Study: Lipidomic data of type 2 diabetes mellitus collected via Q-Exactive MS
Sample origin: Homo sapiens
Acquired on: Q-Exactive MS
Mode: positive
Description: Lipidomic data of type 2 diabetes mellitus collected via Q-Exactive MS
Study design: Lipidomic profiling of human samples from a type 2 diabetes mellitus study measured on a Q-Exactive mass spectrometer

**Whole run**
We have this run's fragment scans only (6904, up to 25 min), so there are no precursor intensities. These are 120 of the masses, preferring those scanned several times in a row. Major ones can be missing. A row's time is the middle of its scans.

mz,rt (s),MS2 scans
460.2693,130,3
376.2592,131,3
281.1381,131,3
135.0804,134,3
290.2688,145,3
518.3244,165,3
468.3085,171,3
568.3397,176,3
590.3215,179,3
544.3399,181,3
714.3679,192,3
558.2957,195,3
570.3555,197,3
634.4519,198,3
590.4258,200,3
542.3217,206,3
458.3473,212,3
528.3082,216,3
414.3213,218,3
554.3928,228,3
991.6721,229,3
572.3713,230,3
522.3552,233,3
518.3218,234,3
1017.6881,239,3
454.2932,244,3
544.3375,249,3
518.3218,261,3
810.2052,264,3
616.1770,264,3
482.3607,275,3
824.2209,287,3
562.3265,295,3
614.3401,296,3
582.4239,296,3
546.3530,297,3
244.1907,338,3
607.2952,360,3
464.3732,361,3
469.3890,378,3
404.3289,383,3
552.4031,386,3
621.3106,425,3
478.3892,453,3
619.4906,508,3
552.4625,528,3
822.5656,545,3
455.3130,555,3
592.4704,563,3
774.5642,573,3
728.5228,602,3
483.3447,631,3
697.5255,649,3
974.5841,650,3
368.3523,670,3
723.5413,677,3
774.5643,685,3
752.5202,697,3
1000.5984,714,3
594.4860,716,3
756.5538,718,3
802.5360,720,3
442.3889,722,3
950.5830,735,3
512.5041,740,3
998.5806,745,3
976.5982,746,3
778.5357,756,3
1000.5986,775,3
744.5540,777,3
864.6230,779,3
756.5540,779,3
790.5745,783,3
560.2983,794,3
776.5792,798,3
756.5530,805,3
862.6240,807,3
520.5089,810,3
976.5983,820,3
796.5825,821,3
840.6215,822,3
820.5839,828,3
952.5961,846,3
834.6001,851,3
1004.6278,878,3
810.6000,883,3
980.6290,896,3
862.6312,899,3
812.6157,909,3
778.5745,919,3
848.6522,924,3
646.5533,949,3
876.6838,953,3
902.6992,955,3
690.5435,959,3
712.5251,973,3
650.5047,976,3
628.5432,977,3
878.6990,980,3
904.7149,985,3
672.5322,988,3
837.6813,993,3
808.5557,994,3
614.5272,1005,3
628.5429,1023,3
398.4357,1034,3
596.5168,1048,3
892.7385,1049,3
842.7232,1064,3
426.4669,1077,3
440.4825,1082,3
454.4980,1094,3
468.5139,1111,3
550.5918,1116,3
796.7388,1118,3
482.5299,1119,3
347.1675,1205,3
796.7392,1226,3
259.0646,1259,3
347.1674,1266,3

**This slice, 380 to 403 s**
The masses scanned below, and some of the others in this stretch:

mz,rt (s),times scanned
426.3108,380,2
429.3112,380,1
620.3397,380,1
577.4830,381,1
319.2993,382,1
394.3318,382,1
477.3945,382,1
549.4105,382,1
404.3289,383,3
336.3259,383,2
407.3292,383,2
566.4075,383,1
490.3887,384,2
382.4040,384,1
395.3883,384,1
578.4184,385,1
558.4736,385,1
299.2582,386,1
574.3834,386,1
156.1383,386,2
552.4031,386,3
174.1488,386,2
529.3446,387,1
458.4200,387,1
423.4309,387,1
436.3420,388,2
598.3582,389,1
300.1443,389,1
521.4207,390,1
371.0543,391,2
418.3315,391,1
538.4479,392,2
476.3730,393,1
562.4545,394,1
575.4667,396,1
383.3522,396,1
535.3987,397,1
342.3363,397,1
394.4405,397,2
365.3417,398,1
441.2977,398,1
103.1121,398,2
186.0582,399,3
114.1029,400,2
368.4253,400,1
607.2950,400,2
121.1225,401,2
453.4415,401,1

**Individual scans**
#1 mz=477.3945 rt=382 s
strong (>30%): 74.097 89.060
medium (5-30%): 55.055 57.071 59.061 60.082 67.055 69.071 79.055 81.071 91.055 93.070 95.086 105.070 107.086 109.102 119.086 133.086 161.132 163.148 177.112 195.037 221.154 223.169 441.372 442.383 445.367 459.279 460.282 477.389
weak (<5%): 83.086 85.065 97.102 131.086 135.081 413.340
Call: Tentative composition C30H53O4+. Confidence 0.66.
Possible structures for C30H52O4 [M+H]+ (probability): 0.36 Protopanaxatriol, CC(C)=CCCC(C)(O)C1CCC2(C)C1C(O)CC1C3(C)CCC(O)C(C)(C)C3C(O)CC12C; 0.64 something else
Annotated peaks: 55.055: C4H7+; 57.071: C4H9+; 67.055: C5H7+; 69.071: C5H9+; 79.055: C6H7+; 81.071: C6H9+; 83.086: C6H11+; 85.065: C5H9O+; 91.055: C7H7+; 93.070: C7H9+; 95.086: C7H11+; 97.102: C7H13+; 105.070: C8H9+; 107.086: C8H11+; 109.102: C8H13+; 119.086: C9H11+; 131.086: C10H11+; 135.081: C9H11O+; 161.132: C12H17+; 163.148: C12H19+; 221.154: C14H21O2+

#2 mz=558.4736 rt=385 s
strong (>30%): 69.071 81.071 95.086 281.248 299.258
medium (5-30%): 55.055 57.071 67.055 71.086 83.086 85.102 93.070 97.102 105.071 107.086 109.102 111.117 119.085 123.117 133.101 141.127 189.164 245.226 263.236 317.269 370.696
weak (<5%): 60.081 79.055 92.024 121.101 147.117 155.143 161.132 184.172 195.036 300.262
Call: Ion C32H64NO6+, likely [M+NH4]+ of C32H60O6; structure open. Confidence 0.90.
Annotated peaks: 55.055: C4H7+; 57.071: C4H9+; 67.055: C5H7+; 69.071: C5H9+; 71.086: C5H11+; 79.055: C6H7+; 81.071: C6H9+; 83.086: C6H11+; 85.102: C6H13+; 93.070: C7H9+; 95.086: C7H11+; 97.102: C7H13+; 105.071: C8H9+; 107.086: C8H11+; 109.102: C8H13+; 111.117: C8H15+; 119.085: C9H11+; 123.117: C9H15+; 133.101: C10H13+; 141.127: C9H17O+; 147.117: C11H15+; 155.143: C10H19O+; 189.164: C14H21+; 245.226: C18H29+; 281.248: C18H33O2+; 299.258: C18H35O3+; 317.269: C18H37O4+

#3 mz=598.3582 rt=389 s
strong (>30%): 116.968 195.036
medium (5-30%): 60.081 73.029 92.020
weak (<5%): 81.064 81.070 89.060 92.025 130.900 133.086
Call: Tentative composition C31H52NO10+. This spectrum alone may not be enough to confirm it.

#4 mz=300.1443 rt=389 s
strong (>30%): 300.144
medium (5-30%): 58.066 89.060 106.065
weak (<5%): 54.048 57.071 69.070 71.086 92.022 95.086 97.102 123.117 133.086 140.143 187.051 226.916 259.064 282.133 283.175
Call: Ranked ion formulas (unconfirmed): C14H22NO6+, score 0.87. The first would be C14H21NO6 as [M+H]+. Assuming C14H22NO6+: peaks explained: 140.143 C9H18N+, 133.086 C6H13O3+, 123.117 C9H15+, 106.065 C7H8N+, 97.102 C7H13+, 95.086 C7H11+, 89.060 C4H9O2+, 71.086 C5H11+, 69.070 C5H9+, 58.066 C3H8N+, 57.071 C4H9+.

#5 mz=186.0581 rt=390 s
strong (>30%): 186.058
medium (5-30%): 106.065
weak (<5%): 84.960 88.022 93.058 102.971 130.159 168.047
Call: Tentative composition C8H12NO2S+. Confidence 0.62.
Annotated peaks: 88.022: C3H6NS+ (C5H6O2 lost); 93.058: C6H7N+•; 106.065: C7H8N+ (CH4O2S lost); 168.047: C8H10NOS+ (H2O lost); 186.058: C8H12NO2S+ precursor

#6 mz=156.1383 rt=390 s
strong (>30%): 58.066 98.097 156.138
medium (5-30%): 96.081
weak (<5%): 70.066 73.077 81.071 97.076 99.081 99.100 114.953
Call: Tentatively Triacetonamine, CC1(C)CC(=O)CC(C)(C)N1 (C9H17NO, [M+H]+). Confidence 0.66.
Possible structures for C9H17NO [M+H]+ (probability): 0.66 Triacetonamine, CC1(C)CC(=O)CC(C)(C)N1; 0.34 something else
Annotated peaks: 58.066: C3H8N+ (C6H10O lost); 70.066: C4H8N+ (C5H10O lost); 96.081: C6H10N+ (C3H8O lost); 98.097: C6H12N+ (C3H6O lost); 99.081: C6H11O+ (C3H7N lost); 156.138: C9H18NO+ precursor

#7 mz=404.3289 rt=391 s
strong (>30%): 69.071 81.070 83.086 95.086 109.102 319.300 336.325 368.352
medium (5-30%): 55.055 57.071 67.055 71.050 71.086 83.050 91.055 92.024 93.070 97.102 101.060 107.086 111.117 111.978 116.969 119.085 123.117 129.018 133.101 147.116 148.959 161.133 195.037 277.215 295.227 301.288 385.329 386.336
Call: Tentative composition C23H47ClNO2+. Confidence 0.52.
Annotated peaks: 55.055: C4H7+; 57.071: C4H9+; 67.055: C5H7+; 69.071: C5H9+; 71.050: C4H7O+; 71.086: C5H11+; 81.070: C6H9+; 83.050: C5H7O+; 83.086: C6H11+; 91.055: C7H7+; 93.070: C7H9+; 95.086: C7H11+; 97.102: C7H13+; 101.060: C5H9O2+; 107.086: C8H11+; 109.102: C8H13+; 111.117: C8H15+; 119.085: C9H11+; 123.117: C9H15+; 133.101: C10H13+; 147.116: C11H15+; 161.133: C12H17+

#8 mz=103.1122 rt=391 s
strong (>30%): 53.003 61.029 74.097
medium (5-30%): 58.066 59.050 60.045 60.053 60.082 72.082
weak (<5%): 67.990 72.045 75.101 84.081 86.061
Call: By mass alone: 74.097 C4H12N+, 72.082 C4H10N+.

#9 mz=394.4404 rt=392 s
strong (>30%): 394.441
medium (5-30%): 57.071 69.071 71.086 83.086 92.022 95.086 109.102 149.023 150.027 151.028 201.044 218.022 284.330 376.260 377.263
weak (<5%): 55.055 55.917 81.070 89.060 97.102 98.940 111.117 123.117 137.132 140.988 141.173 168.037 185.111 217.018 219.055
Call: By mass alone: 137.132 C10H17+, 123.117 C9H15+, 111.117 C8H15+, 109.102 C8H13+, 97.102 C7H13+, 95.086 C7H11+, 89.060 C4H9O2+, 83.086 C6H11+, 81.070 C6H9+, 71.086 C5H11+, 69.071 C5H9+, 55.055 C4H7+.

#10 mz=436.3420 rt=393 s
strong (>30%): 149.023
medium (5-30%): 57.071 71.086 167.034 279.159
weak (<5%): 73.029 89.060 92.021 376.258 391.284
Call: Ion C26H46NO4+, likely [M+NH4]+ of C26H42O4; structure open. Confidence 0.91.
Possible structures for C26H42O4 [M+NH4]+ (probability): 0.11 Dinonyl phthalate, CCCCCCCCCOC(=O)c1ccccc1C(=O)OCCCCCCCCC; 0.05 Octyl decyl phthalate, CCCCCCCCCCOC(=O)c1ccccc1C(=O)OCCCCCCCC; 0.04 1-O-heptyl 2-O-undecyl benzene-1,2-dicarboxylate, CCCCCCCCCCCOC(=O)c1ccccc1C(=O)OCCCCCCC; 0.03 bis(2-ethylheptyl) benzene-1,2-dicarboxylate, CCCCCC(CC)COC(=O)c1ccccc1C(=O)OCC(CC)CCCCC; 0.77 something else
Annotated peaks: 57.071: C4H9+; 71.086: C5H11+; 73.029: C3H5O2+; 149.023: C8H5O3+; 167.034: C8H7O4+; 279.159: C16H23O4+

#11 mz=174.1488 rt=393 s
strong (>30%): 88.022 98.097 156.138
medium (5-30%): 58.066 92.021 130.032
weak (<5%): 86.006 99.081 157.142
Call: Ion formula C9H20NO2+; adduct and structure open. Confidence 1.00.
Annotated peaks: 58.066: C3H8N+; 98.097: C6H12N+ (C3H8O2 lost); 156.138: C9H18NO+ (H2O lost)

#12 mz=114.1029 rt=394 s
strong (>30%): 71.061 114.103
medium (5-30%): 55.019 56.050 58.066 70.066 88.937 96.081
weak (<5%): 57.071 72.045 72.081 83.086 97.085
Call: Ion C5H12N3+, likely [M+H]+ of C5H11N3; structure open. Confidence 0.73.
Annotated peaks: 56.050: C3H6N+ (C2H6N2 lost); 58.066: C3H8N+ (C2H4N2 lost); 70.066: C4H8N+ (CH4N2 lost); 71.061: C3H7N2+ (C2H5N lost); 114.103: C5H12N3+ precursor

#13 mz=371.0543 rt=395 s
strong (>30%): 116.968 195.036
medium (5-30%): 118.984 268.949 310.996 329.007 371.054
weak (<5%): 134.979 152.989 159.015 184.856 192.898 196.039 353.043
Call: Reads as metal adduct ion. Confidence 0.78.

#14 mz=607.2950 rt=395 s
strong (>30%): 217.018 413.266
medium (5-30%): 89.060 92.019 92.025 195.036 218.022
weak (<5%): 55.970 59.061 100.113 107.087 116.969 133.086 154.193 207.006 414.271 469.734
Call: By mass alone: 92.025 C4H2N3+, 89.060 C4H9O2+.

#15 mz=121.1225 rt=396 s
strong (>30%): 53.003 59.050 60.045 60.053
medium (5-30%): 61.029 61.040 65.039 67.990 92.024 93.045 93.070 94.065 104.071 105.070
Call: No annotation.

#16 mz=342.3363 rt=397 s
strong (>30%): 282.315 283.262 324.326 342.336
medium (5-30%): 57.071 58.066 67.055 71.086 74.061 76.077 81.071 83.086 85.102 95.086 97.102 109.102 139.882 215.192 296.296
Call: Ion formula C21H44NO2+; adduct and structure open. Confidence 0.99.
Annotated peaks: 57.071: C4H9+; 58.066: C3H8N+; 67.055: C5H7+; 71.086: C5H11+; 74.061: C3H8NO+; 76.077: C3H10NO+; 81.071: C6H9+; 83.086: C6H11+; 85.102: C6H13+; 95.086: C7H11+; 97.102: C7H13+; 109.102: C8H13+; 282.315: C19H40N+ (C2H4O2 lost); 296.296: C19H38NO+ (C2H6O lost); 324.326: C21H42NO+ (H2O lost); 342.336: C21H44NO2+ precursor

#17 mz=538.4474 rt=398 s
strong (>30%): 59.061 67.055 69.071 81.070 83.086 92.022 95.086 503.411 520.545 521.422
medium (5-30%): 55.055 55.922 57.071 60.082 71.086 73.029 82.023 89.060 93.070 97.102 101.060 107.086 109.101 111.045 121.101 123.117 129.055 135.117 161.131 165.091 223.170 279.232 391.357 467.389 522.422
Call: Losses from the precursor: NH3 to 521.422, H2O + NH3 to 503.411. By mass alone: 135.117 C10H15+, 129.055 C6H9O3+, 123.117 C9H15+, 121.101 C9H13+, 111.045 C6H7O2+, 109.101 C8H13+, 107.086 C8H11+, 101.060 C5H9O2+, 97.102 C7H13+, 95.086 C7H11+, 93.070 C7H9+, 89.060 C4H9O2+, 83.086 C6H11+, 81.070 C6H9+, 73.029 C3H5O2+, 71.086 C5H11+, 67.055 C5H7+, 60.082 C3H10N+, 57.071 C4H9+. Often a marker: 89.060 (polyethylene glycol unit); isomers are possible.

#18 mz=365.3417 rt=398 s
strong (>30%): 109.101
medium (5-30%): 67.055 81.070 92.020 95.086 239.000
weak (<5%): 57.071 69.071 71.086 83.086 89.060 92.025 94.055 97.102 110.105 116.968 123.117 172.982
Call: Ion formula C24H45O2+; adduct and structure open. Confidence 0.97.
Annotated peaks: 67.055: C5H7+; 81.070: C6H9+; 83.086: C6H11+; 95.086: C7H11+; 109.101: C8H13+

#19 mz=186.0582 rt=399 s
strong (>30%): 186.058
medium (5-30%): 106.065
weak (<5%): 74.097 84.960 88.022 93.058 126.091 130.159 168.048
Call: Tentative composition C8H12NO2S+. Confidence 0.62.
Annotated peaks: 88.022: C3H6NS+ (C5H6O2 lost); 93.058: C6H7N+•; 106.065: C7H8N+ (CH4O2S lost); 126.091: C7H12NO+ (COS lost); 168.048: C8H10NOS+ (H2O lost); 186.058: C8H12NO2S+ precursor

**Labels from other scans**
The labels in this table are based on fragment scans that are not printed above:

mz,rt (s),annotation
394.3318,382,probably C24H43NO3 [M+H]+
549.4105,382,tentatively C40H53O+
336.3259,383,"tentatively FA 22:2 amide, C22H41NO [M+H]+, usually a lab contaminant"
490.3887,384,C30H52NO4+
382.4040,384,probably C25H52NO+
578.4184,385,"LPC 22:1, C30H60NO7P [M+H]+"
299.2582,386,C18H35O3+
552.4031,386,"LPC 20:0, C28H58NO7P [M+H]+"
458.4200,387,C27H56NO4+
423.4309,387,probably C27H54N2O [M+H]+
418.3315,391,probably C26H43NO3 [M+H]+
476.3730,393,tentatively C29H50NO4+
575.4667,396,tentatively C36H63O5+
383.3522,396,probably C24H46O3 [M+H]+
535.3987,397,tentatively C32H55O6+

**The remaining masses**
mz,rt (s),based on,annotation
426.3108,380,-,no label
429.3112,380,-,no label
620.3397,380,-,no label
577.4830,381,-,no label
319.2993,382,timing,"probably [M+H-NH3]+ of the molecule that gives 336.3259 (tentatively FA 22:2 amide), usually a lab contaminant"
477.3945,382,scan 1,tentatively C30H53O4+
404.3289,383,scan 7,tentatively C23H47ClNO2+
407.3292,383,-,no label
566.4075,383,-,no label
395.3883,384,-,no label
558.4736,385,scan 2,probably C32H60O6 [M+NH4]+
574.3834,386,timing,probably [M+Na]+ of the molecule that gives 552.4031 (LPC 20:0)
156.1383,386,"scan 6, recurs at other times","tentatively Triacetonamine, C9H17NO [M+H]+, usually a lab contaminant (perhaps background, or a peak's tail)"
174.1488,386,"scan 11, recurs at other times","C9H20NO2+ (perhaps background, or a peak's tail)"
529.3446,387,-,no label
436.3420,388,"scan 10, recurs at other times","probably C26H42O4 [M+NH4]+ (perhaps background, or a peak's tail)"
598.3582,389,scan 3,tentatively C31H52NO10+
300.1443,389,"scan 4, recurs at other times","no label (perhaps background, or a peak's tail)"
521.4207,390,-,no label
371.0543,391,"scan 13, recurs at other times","probably a metal adduct ion (perhaps background, or a peak's tail)"
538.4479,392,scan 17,no label
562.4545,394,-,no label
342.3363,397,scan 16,C21H44NO2+
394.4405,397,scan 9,no label
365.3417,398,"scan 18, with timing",probably [M+H-H2O]+ of the molecule that gives 383.3522 (C24H46O3)
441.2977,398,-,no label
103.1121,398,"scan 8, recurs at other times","no label (perhaps background, or a peak's tail)"
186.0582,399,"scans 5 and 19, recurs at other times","tentatively C8H12NO2S+ (perhaps background, or a peak's tail)"
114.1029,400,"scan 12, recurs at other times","probably C5H11N3 [M+H]+ (perhaps background, or a peak's tail)"
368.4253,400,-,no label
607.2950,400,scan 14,no label
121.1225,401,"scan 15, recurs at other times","no label (perhaps background, or a peak's tail)"
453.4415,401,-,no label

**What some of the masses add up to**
- At 383 s, 2 masses probably come from one molecule, tentatively FA 22:2 amide (C22H41NO), usually a lab contaminant: 336.3259 [M+H]+ and 319.2993 [M+H-NH3]+.
- At 386 s, 2 masses probably come from one molecule, LPC 20:0 (C28H58NO7P): 552.4031 [M+H]+ and 574.3834 [M+Na]+.
- At 396 s, 2 masses probably come from one molecule, C24H46O3: 383.3522 [M+H]+ and 365.3417 [M+H-H2O]+.